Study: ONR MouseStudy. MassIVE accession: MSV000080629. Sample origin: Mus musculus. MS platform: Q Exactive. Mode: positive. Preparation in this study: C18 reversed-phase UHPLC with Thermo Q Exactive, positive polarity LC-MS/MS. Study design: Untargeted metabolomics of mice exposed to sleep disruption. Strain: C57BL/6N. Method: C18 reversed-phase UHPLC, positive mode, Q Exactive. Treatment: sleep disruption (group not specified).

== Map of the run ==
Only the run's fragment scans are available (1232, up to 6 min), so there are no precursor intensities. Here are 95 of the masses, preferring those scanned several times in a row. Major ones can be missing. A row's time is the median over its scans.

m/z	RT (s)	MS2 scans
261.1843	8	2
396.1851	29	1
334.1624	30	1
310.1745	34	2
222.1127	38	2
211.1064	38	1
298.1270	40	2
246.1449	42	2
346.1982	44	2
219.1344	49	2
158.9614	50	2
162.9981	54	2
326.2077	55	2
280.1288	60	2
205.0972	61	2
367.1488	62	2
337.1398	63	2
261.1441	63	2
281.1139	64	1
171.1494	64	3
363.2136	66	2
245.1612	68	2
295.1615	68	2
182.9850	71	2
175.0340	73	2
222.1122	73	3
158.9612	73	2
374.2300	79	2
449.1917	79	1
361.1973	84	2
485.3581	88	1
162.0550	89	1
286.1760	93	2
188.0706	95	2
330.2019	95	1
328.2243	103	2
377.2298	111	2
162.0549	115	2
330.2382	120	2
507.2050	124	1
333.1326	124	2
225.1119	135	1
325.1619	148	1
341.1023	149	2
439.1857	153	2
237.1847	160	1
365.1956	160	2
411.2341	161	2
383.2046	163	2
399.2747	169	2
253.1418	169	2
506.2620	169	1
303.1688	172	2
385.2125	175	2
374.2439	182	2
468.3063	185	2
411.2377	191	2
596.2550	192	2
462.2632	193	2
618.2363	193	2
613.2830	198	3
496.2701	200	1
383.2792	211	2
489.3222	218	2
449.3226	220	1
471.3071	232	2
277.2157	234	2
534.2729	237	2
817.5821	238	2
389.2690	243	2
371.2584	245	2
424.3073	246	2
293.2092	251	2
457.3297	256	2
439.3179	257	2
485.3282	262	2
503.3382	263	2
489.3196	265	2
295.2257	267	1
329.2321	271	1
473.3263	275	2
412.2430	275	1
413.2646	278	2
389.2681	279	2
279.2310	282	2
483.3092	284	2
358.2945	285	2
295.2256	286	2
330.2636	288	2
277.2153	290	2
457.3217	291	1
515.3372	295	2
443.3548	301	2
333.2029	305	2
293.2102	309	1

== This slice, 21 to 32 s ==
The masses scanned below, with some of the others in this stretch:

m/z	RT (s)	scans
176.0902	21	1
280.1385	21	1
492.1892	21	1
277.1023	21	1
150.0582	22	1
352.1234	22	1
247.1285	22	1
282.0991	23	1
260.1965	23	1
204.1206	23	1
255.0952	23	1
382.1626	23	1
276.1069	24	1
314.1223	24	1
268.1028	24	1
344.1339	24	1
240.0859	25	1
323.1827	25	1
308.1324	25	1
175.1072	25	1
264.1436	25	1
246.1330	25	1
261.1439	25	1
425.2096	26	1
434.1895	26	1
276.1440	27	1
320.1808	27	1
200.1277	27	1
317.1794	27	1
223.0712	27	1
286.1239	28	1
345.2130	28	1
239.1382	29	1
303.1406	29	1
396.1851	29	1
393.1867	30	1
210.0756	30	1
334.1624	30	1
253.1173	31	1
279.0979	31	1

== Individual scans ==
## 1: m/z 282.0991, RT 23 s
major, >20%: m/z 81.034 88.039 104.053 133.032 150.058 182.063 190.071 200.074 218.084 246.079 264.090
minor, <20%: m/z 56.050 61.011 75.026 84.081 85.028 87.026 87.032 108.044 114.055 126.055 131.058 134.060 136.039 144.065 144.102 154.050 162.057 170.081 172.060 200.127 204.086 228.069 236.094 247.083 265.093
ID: C10H20NO6S+; most likely C10H19NO6S as [M+H]+. No structure assigned.
Fragment ions: 56.050 C3H6N+; 61.011 C2H5S+; 75.026 C3H7S+; 81.034 C5H5O+; 84.081 C5H10N+; 85.028 C4H5O2+; 87.026 C4H7S+; 88.039 C3H6NO2+; 104.053 C4H10NS+; 108.044 C6H6NO+; 114.055 C5H8NO2+; 126.055 C6H8NO2+; 133.032 C5H9O2S+; 134.060 C8H8NO+; 136.039 C7H6NO2+; 144.065 C6H10NO3+; 144.102 C7H14NO2+; 150.058 C5H12NO2S+; 154.050 C7H8NO3+; 170.081 C8H12NO3+; 172.060 C7H10NO4+; 182.063 C9H12NOS+; 190.071 C7H12NO5+; 200.074 C9H14NO2S+; 200.127 C10H18NO3+; 204.086 C8H14NO5+; 218.084 C9H16NO3S+; 228.069 C10H14NO3S+; 236.094 C9H18NO4S+; 246.079 C10H16NO4S+; 264.090 C10H18NO5S+
Chance of each structure for C10H19NO6S [M+H]+: CSCCC(NCC(=O)C(O)C(O)CO)C(=O)O (0.12); none of these (0.88)

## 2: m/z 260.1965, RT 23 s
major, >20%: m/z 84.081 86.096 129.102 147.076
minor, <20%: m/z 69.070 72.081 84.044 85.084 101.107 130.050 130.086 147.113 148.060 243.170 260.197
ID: C12H26N3O3+; most likely C12H25N3O3 as [M+H]+. No structure assigned.
Fragment ions: 69.070 C5H9+; 72.081 C4H10N+; 84.044 C4H6NO+; 84.081 C5H10N+; 86.096 C5H12N+; 101.107 C5H13N2+; 129.102 C6H13N2O+; 130.050 C5H8NO3+; 130.086 C6H12NO2+; 147.076 C5H11N2O3+; 147.113 C6H15N2O2+; 243.170 C12H23N2O3+; 260.197 C12H26N3O3+ precursor
Chance of each structure for C12H25N3O3 [M+H]+: Lysyl-Isoleucine, CCC(C)C(NC(=O)C(N)CCCCN)C(=O)O (0.09); isoleucyl-lysine, CCC(C)C(N)C(=O)NC(CCCCN)C(=O)O (0.05); H-Lys-Leu-OH, CC(C)CC(NC(=O)C(N)CCCCN)C(=O)O (0.05); 6-amino-2-(2-aminohexanoylamino)hexanoic acid, CCCCC(N)C(=O)NC(CCCCN)C(=O)O (0.03); none of these (0.78)

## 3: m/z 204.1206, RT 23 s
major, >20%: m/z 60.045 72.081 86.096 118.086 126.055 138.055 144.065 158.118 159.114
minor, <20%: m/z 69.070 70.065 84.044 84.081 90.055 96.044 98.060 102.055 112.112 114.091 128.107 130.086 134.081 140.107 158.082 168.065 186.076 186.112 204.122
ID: Low-mass fragments fit 144.065 C6H10NO3+, 134.081 C5H12NO3+.

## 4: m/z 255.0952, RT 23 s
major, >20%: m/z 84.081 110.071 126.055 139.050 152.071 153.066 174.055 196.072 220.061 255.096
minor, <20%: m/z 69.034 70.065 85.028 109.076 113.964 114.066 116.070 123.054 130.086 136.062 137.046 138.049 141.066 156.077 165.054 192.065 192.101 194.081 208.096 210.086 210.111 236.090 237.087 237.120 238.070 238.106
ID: Ion formula C9H16N2NaO5+; adduct and structure open. This ion alone may not settle the call.
Fragment ions: 69.034 C4H5O+; 70.065 C4H8N+; 84.081 C5H10N+; 85.028 C4H5O2+; 109.076 C6H9N2+; 116.070 C5H10NO2+; 123.054 C6H7N2O+; 126.055 C6H8NO2+; 130.086 C6H12NO2+; 139.050 C6H7N2O2+; 141.066 C6H9N2O2+; 152.071 C8H10NO2+; 153.066 C7H9N2O2+; 165.054 C9H9O3+; 255.096 C9H16N2NaO5+ precursor

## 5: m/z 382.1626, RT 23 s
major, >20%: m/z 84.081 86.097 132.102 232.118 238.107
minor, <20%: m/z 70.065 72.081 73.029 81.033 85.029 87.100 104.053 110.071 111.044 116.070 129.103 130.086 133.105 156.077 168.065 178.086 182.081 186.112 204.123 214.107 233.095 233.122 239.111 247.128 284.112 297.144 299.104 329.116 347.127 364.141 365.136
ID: Tentative formulas, best first: C15H29NO8P+, score 0.50; C14H28N3O7S+, score 0.35; C17H24N3O7+, score 0.12. Low-mass fragments fit 129.103 C6H13N2O+, 116.070 C5H10NO2+, 86.097 C5H12N+, 84.081 C5H10N+, 73.029 C3H5O2+, 72.081 C4H10N+, 70.065 C4H8N+.

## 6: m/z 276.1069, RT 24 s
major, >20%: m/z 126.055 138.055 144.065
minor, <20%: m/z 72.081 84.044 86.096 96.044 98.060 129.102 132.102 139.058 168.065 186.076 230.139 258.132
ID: Likely N-Acetylmuramic Acid, CC(=O)NC1C(O)OC(CO)C(O)C1OC(C)C(=O)O (C11H19NO8, [M+H-H2O]+). Class: Organooxygen compounds.
Fragment ions: 72.081 C4H10N+; 84.044 C4H6NO+; 86.096 C5H12N+; 96.044 C5H6NO+; 98.060 C5H8NO+; 126.055 C6H8NO2+; 132.102 C6H14NO2+; 138.055 C7H8NO2+; 144.065 C6H10NO3+; 168.065 C8H10NO3+; 186.076 C8H12NO4+
Chance of each structure: N-Acetylmuramic Acid, CC(=O)NC1C(O)OC(CO)C(O)C1OC(C)C(=O)O as [M+H-H2O]+ (0.74); CC(O)=NC1C2OCC(O2)C(O)C1OC(C)C(=O)O as [M+H]+ (0.13); none of these (0.13)

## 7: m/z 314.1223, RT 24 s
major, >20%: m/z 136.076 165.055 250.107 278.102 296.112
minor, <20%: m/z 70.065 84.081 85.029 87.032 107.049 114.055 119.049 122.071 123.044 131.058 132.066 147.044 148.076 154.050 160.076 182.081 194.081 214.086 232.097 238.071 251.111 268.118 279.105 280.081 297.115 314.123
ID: C14H20NO7+; most likely C14H19NO7 as [M+H]+. No structure assigned.
Fragment ions: 70.065 C4H8N+; 84.081 C5H10N+; 85.029 C4H5O2+; 107.049 C7H7O+; 114.055 C5H8NO2+; 119.049 C8H7O+; 123.044 C7H7O2+; 132.066 C5H10NO3+; 136.076 C8H10NO+; 147.044 C9H7O2+; 148.076 C9H10NO+; 154.050 C7H8NO3+; 160.076 C10H10NO+; 165.055 C9H9O3+; 182.081 C9H12NO3+; 194.081 C10H12NO3+; 214.086 C13H12NO2+; 232.097 C13H14NO3+; 238.071 C11H12NO5+; 250.107 C13H16NO4+; 268.118 C13H18NO5+; 278.102 C14H16NO5+; 280.081 C13H14NO6+; 296.112 C14H18NO6+; 314.123 C14H20NO7+ precursor
Chance of each structure for C14H19NO7 [M+H]+: O=C(O)C(Cc1ccc(O)cc1)NCC1(O)OCC(O)C1O (in silico) (0.13); O=C(O)C(Cc1ccc(O)cc1)NCC(=O)C(O)C(O)CO (in silico) (0.06); none of these (0.81)

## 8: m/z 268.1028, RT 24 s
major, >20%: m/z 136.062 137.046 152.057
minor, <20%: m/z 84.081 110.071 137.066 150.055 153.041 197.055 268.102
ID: Likely Adenosine, Nc1ncnc2c1ncn2C1OC(CO)C(O)C1O (C10H13N5O4, [M+H]+).
Fragment ions: 84.081 C5H10N+; 110.071 C5H8N3+; 136.062 C5H6N5+ protonated adenine; 137.046 C5H5N4O+; 150.055 C8H8NO2+; 152.057 C5H6N5O+; 153.041 C5H5N4O2+; 197.055 C8H9N2O4+; 268.102 C10H14N5O4+ precursor
Chance of each structure for C10H13N5O4 [M+H]+: Adenosine, Nc1ncnc2c1ncn2C1OC(CO)C(O)C1O (0.78); none of these (0.22)

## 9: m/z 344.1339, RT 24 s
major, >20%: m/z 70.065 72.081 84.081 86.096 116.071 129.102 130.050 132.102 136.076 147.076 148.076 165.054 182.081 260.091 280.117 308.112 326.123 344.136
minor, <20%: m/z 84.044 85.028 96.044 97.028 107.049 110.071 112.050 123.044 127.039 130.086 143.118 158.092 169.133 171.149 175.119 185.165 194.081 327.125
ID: Ion formula C15H22NO8+; adduct and structure open.
Fragment ions: 70.065 C4H8N+; 72.081 C4H10N+; 84.044 C4H6NO+; 84.081 C5H10N+; 85.028 C4H5O2+; 86.096 C5H12N+; 96.044 C5H6NO+; 97.028 C5H5O2+; 107.049 C7H7O+; 116.071 C5H10NO2+; 123.044 C7H7O2+; 127.039 C6H7O3+; 130.050 C5H8NO3+; 130.086 C6H12NO2+; 132.102 C6H14NO2+; 136.076 C8H10NO+; 148.076 C9H10NO+; 165.054 C9H9O3+; 182.081 C9H12NO3+; 194.081 C10H12NO3+; 260.091 C14H14NO4+; 280.117 C14H18NO5+; 308.112 C15H18NO6+; 326.123 C15H20NO7+; 344.136 C15H22NO8+ precursor

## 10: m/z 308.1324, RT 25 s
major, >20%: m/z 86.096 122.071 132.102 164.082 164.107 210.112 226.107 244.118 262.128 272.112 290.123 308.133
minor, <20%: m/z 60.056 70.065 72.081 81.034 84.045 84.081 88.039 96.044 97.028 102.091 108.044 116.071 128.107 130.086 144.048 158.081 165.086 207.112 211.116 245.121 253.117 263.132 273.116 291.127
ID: C12H22NO8+; most likely C12H21NO8 as [M+H]+. No structure assigned.
Fragment ions: 70.065 C4H8N+; 72.081 C4H10N+; 81.034 C5H5O+; 84.045 C4H6NO+; 84.081 C5H10N+; 86.096 C5H12N+; 88.039 C3H6NO2+; 96.044 C5H6NO+; 97.028 C5H5O2+; 102.091 C5H12NO+; 108.044 C6H6NO+; 116.071 C5H10NO2+; 128.107 C7H14NO+; 130.086 C6H12NO2+; 132.102 C6H14NO2+; 158.081 C7H12NO3+; 164.107 C10H14NO+; 210.112 C11H16NO3+; 226.107 C11H16NO4+; 244.118 C11H18NO5+; 262.128 C11H20NO6+; 272.112 C12H18NO6+; 290.123 C12H20NO7+; 308.133 C12H22NO8+ precursor
Chance of each structure for C12H21NO8 [M+H]+: CC(C)CC(NC(=O)C1OC(O)C(O)C(O)C1O)C(=O)O (in silico) (0.14); CCC(C)C(NC(=O)C1OC(O)C(O)C(O)C1O)C(=O)O (in silico) (0.03); none of these (0.83)

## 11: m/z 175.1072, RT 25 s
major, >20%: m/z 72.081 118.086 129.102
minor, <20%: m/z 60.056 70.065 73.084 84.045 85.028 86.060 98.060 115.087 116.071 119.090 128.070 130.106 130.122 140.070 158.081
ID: C7H14N2O3, seen as [M+H]+. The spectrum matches Gly-Val, C(NC(=O)CN)(C(=O)O)C(C)C (MSI level 2).
Fragment ions: 70.065 C4H8N+; 72.081 C4H10N+ valine immonium; 84.045 C4H6NO+; 98.060 C5H8NO+; 115.087 C5H11N2O+; 116.071 C5H10NO2+ from *NC(C(=O)O)C(C)C; 118.086 C5H12NO2+ from *NC(C(=O)O)C(C)C; 128.070 C6H10NO2+; 129.102 C6H13N2O+

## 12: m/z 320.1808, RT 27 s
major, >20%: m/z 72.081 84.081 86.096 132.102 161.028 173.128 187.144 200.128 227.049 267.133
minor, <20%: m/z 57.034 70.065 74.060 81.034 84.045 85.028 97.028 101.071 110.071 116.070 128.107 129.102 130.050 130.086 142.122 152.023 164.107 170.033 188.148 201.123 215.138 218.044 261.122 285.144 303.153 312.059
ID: C13H26N3O6+; most likely C13H25N3O6 as [M+H]+. No structure assigned.
Fragment ions: 57.034 C3H5O+; 70.065 C4H8N+; 72.081 C4H10N+; 74.060 C3H8NO+; 81.034 C5H5O+; 84.045 C4H6NO+; 84.081 C5H10N+; 85.028 C4H5O2+; 86.096 C5H12N+; 97.028 C5H5O2+; 101.071 C4H9N2O+; 110.071 C5H8N3+; 116.070 C5H10NO2+; 128.107 C7H14NO+; 129.102 C6H13N2O+; 130.050 C5H8NO3+; 130.086 C6H12NO2+; 132.102 C6H14NO2+; 142.122 C8H16NO+; 164.107 C10H14NO+; 173.128 C8H17N2O2+; 187.144 C9H19N2O2+; 200.128 C10H18NO3+; 201.123 C9H17N2O3+; 215.138 C10H19N2O3+; 267.133 C13H19N2O4+; 285.144 C13H21N2O5+; 303.153 C13H23N2O6+

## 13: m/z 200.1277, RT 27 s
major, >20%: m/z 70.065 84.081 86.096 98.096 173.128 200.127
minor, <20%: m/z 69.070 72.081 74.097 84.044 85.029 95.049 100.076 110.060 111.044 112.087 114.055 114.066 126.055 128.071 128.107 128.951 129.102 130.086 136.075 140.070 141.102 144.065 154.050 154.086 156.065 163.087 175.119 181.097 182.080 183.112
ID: Ion formula C10H18NO3+; adduct and structure open.
Fragment ions: 69.070 C5H9+; 70.065 C4H8N+; 72.081 C4H10N+; 74.097 C4H12N+; 84.044 C4H6NO+; 84.081 C5H10N+; 85.029 C4H5O2+; 86.096 C5H12N+; 95.049 C6H7O+; 98.096 C6H12N+; 100.076 C5H10NO+; 110.060 C6H8NO+; 111.044 C6H7O2+; 114.055 C5H8NO2+; 126.055 C6H8NO2+; 128.071 C6H10NO2+; 128.107 C7H14NO+; 130.086 C6H12NO2+; 136.075 C8H10NO+; 140.070 C7H10NO2+; 144.065 C6H10NO3+; 154.086 C8H12NO2+; 156.065 C7H10NO3+; 200.127 C10H18NO3+ precursor

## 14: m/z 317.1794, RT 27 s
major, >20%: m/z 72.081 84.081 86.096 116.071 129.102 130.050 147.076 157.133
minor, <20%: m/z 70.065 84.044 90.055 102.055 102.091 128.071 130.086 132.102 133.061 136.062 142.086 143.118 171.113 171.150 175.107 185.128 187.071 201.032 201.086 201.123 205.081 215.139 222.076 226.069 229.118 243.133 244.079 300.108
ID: C13H25N4O5+; most likely C13H24N4O5 as [M+H]+. No structure assigned.
Fragment ions: 70.065 C4H8N+; 72.081 C4H10N+; 84.044 C4H6NO+; 84.081 C5H10N+; 86.096 C5H12N+; 90.055 C3H8NO2+; 102.055 C4H8NO2+; 102.091 C5H12NO+; 116.071 C5H10NO2+; 128.071 C6H10NO2+; 129.102 C6H13N2O+; 130.050 C5H8NO3+; 130.086 C6H12NO2+; 132.102 C6H14NO2+; 133.061 C4H9N2O3+; 142.086 C7H12NO2+; 143.118 C7H15N2O+; 147.076 C5H11N2O3+; 157.133 C8H17N2O+; 171.113 C8H15N2O2+; 171.150 C9H19N2O+; 175.107 C7H15N2O3+; 185.128 C9H17N2O2+; 187.071 C7H11N2O4+; 201.086 C8H13N2O4+; 201.123 C9H17N2O3+; 205.081 C7H13N2O5+; 215.139 C10H19N2O3+; 229.118 C10H17N2O4+; 243.133 C11H19N2O4+

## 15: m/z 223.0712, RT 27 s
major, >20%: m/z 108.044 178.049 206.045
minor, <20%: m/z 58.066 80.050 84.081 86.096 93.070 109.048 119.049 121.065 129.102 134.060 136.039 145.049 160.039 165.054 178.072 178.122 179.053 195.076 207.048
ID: C10H11N2O4+; most likely C10H10N2O4 as [M+H]+. No structure assigned.
Fragment ions: 80.050 C5H6N+; 93.070 C7H9+; 108.044 C6H6NO+; 119.049 C8H7O+; 121.065 C8H9O+; 134.060 C8H8NO+; 136.039 C7H6NO2+; 145.049 C6H9O4+; 160.039 C9H6NO2+; 165.054 C9H9O3+; 178.049 C9H8NO3+; 195.076 C9H11N2O3+; 206.045 C10H8NO4+

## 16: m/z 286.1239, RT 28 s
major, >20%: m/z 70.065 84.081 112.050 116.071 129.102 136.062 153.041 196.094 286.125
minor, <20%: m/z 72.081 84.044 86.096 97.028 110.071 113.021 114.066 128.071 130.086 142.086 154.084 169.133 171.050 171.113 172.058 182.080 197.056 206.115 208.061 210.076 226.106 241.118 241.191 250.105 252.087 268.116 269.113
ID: Ion formula probably C11H21NNaO6+. This ion alone may not settle the call.
Fragment ions: 70.065 C4H8N+; 72.081 C4H10N+; 84.044 C4H6NO+; 84.081 C5H10N+; 86.096 C5H12N+; 97.028 C5H5O2+; 113.021 C3H6NaO3+; 116.071 C5H10NO2+; 128.071 C6H10NO2+; 130.086 C6H12NO2+; 142.086 C7H12NO2+; 154.084 C6H13NNaO2+; 172.058 C5H11NNaO4+; 182.080 C9H12NO3+; 196.094 C8H15NNaO3+; 206.115 C10H17NNaO2+; 226.106 C9H17NNaO4+; 268.116 C11H19NNaO5+; 286.125 C11H21NNaO6+ precursor

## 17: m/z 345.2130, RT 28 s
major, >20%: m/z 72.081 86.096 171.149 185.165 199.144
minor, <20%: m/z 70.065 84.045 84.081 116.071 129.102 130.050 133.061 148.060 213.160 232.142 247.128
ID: C15H29N4O5+; most likely C15H28N4O5 as [M+H]+. No structure assigned.
Fragment ions: 70.065 C4H8N+; 72.081 C4H10N+; 84.045 C4H6NO+; 84.081 C5H10N+; 86.096 C5H12N+; 116.071 C5H10NO2+; 129.102 C6H13N2O+; 130.050 C5H8NO3+; 133.061 C4H9N2O3+; 148.060 C5H10NO4+; 171.149 C9H19N2O+; 185.165 C10H21N2O+; 199.144 C10H19N2O2+; 213.160 C11H21N2O2+; 247.128 C10H19N2O5+

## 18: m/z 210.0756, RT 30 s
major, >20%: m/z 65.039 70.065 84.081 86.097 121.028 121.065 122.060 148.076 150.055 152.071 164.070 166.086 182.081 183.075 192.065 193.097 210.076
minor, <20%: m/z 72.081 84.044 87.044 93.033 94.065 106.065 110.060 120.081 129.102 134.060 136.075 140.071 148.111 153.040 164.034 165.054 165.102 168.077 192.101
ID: C10H12NO4+; most likely C10H11NO4 as [M+H]+. No structure assigned.
Fragment ions: 65.039 C5H5+; 70.065 C4H8N+; 84.044 C4H6NO+; 87.044 C4H7O2+; 93.033 C6H5O+; 94.065 C6H8N+; 106.065 C7H8N+; 110.060 C6H8NO+; 120.081 C8H10N+; 121.028 C7H5O2+; 121.065 C8H9O+; 122.060 C7H8NO+; 134.060 C8H8NO+; 136.075 C8H10NO+; 140.071 C7H10NO2+; 148.076 C9H10NO+; 150.055 C8H8NO2+; 152.071 C8H10NO2+; 164.034 C8H6NO3+; 164.070 C9H10NO2+; 165.054 C9H9O3+; 166.086 C9H12NO2+; 182.081 C9H12NO3+; 192.065 C10H10NO3+; 210.076 C10H12NO4+ precursor

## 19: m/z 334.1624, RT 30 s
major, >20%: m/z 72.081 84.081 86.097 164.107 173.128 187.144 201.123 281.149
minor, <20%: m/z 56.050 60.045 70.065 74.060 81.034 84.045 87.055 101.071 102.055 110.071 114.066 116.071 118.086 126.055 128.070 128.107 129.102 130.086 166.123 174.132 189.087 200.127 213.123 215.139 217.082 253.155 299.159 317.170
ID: C13H24N3O7+; most likely C13H23N3O7 as [M+H]+. No structure assigned.
Fragment ions: 56.050 C3H6N+; 60.045 C2H6NO+; 70.065 C4H8N+; 72.081 C4H10N+; 74.060 C3H8NO+; 81.034 C5H5O+; 84.045 C4H6NO+; 84.081 C5H10N+; 86.097 C5H12N+; 87.055 C3H7N2O+; 101.071 C4H9N2O+; 102.055 C4H8NO2+; 110.071 C5H8N3+; 114.066 C4H8N3O+; 116.071 C5H10NO2+; 118.086 C5H12NO2+; 126.055 C6H8NO2+; 128.070 C6H10NO2+; 128.107 C7H14NO+; 129.102 C6H13N2O+; 130.086 C6H12NO2+; 164.107 C10H14NO+; 166.123 C10H16NO+; 173.128 C8H17N2O2+; 187.144 C9H19N2O2+; 189.087 C7H13N2O4+; 200.127 C10H18NO3+; 201.123 C9H17N2O3+; 213.123 C10H17N2O3+; 215.139 C10H19N2O3+; 217.082 C8H13N2O5+

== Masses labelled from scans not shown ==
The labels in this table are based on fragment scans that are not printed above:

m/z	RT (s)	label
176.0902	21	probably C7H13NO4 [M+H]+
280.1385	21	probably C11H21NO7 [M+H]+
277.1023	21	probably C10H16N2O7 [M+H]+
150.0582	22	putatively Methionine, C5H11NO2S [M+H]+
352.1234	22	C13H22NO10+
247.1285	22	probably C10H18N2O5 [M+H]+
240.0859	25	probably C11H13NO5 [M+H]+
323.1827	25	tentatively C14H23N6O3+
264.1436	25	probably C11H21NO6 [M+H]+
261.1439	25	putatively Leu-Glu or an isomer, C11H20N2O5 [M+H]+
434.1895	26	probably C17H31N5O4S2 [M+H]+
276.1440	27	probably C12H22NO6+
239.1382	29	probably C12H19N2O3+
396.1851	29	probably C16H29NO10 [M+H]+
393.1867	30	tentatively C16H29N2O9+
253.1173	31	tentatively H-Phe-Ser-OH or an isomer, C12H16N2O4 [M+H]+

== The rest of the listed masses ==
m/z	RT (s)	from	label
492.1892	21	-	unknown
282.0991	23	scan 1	probably C10H19NO6S [M+H]+
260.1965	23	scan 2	probably C12H25N3O3 [M+H]+
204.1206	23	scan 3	unknown
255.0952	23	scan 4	probably C9H16N2NaO5+
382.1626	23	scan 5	unknown
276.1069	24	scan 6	likely N-Acetylmuramic Acid, C11H19NO8 [M+H-H2O]+
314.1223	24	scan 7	probably C14H19NO7 [M+H]+
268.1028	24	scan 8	likely Adenosine, C10H13N5O4 [M+H]+
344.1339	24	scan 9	C15H22NO8+
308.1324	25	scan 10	probably C12H21NO8 [M+H]+
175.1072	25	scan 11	putatively Gly-Val, C7H14N2O3 [M+H]+
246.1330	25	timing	probably [M+H-H2O]+ of the molecule that gives 264.1436 (C11H21NO6)
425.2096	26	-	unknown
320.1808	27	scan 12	probably C13H25N3O6 [M+H]+
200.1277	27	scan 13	C10H18NO3+
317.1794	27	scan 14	probably C13H24N4O5 [M+H]+
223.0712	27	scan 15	probably C10H10N2O4 [M+H]+
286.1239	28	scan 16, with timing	probably [M+Na]+ of the molecule that gives 264.1436 (C11H21NO6)
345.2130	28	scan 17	probably C15H28N4O5 [M+H]+
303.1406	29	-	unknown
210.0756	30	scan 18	probably C10H11NO4 [M+H]+
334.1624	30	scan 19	probably C13H23N3O7 [M+H]+
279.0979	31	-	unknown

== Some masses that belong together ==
- At 25 s, 3 masses probably come from one molecule, C11H21NO6: 264.1436 [M+H]+, 286.1239 [M+Na]+ and 246.1330 [M+H-H2O]+.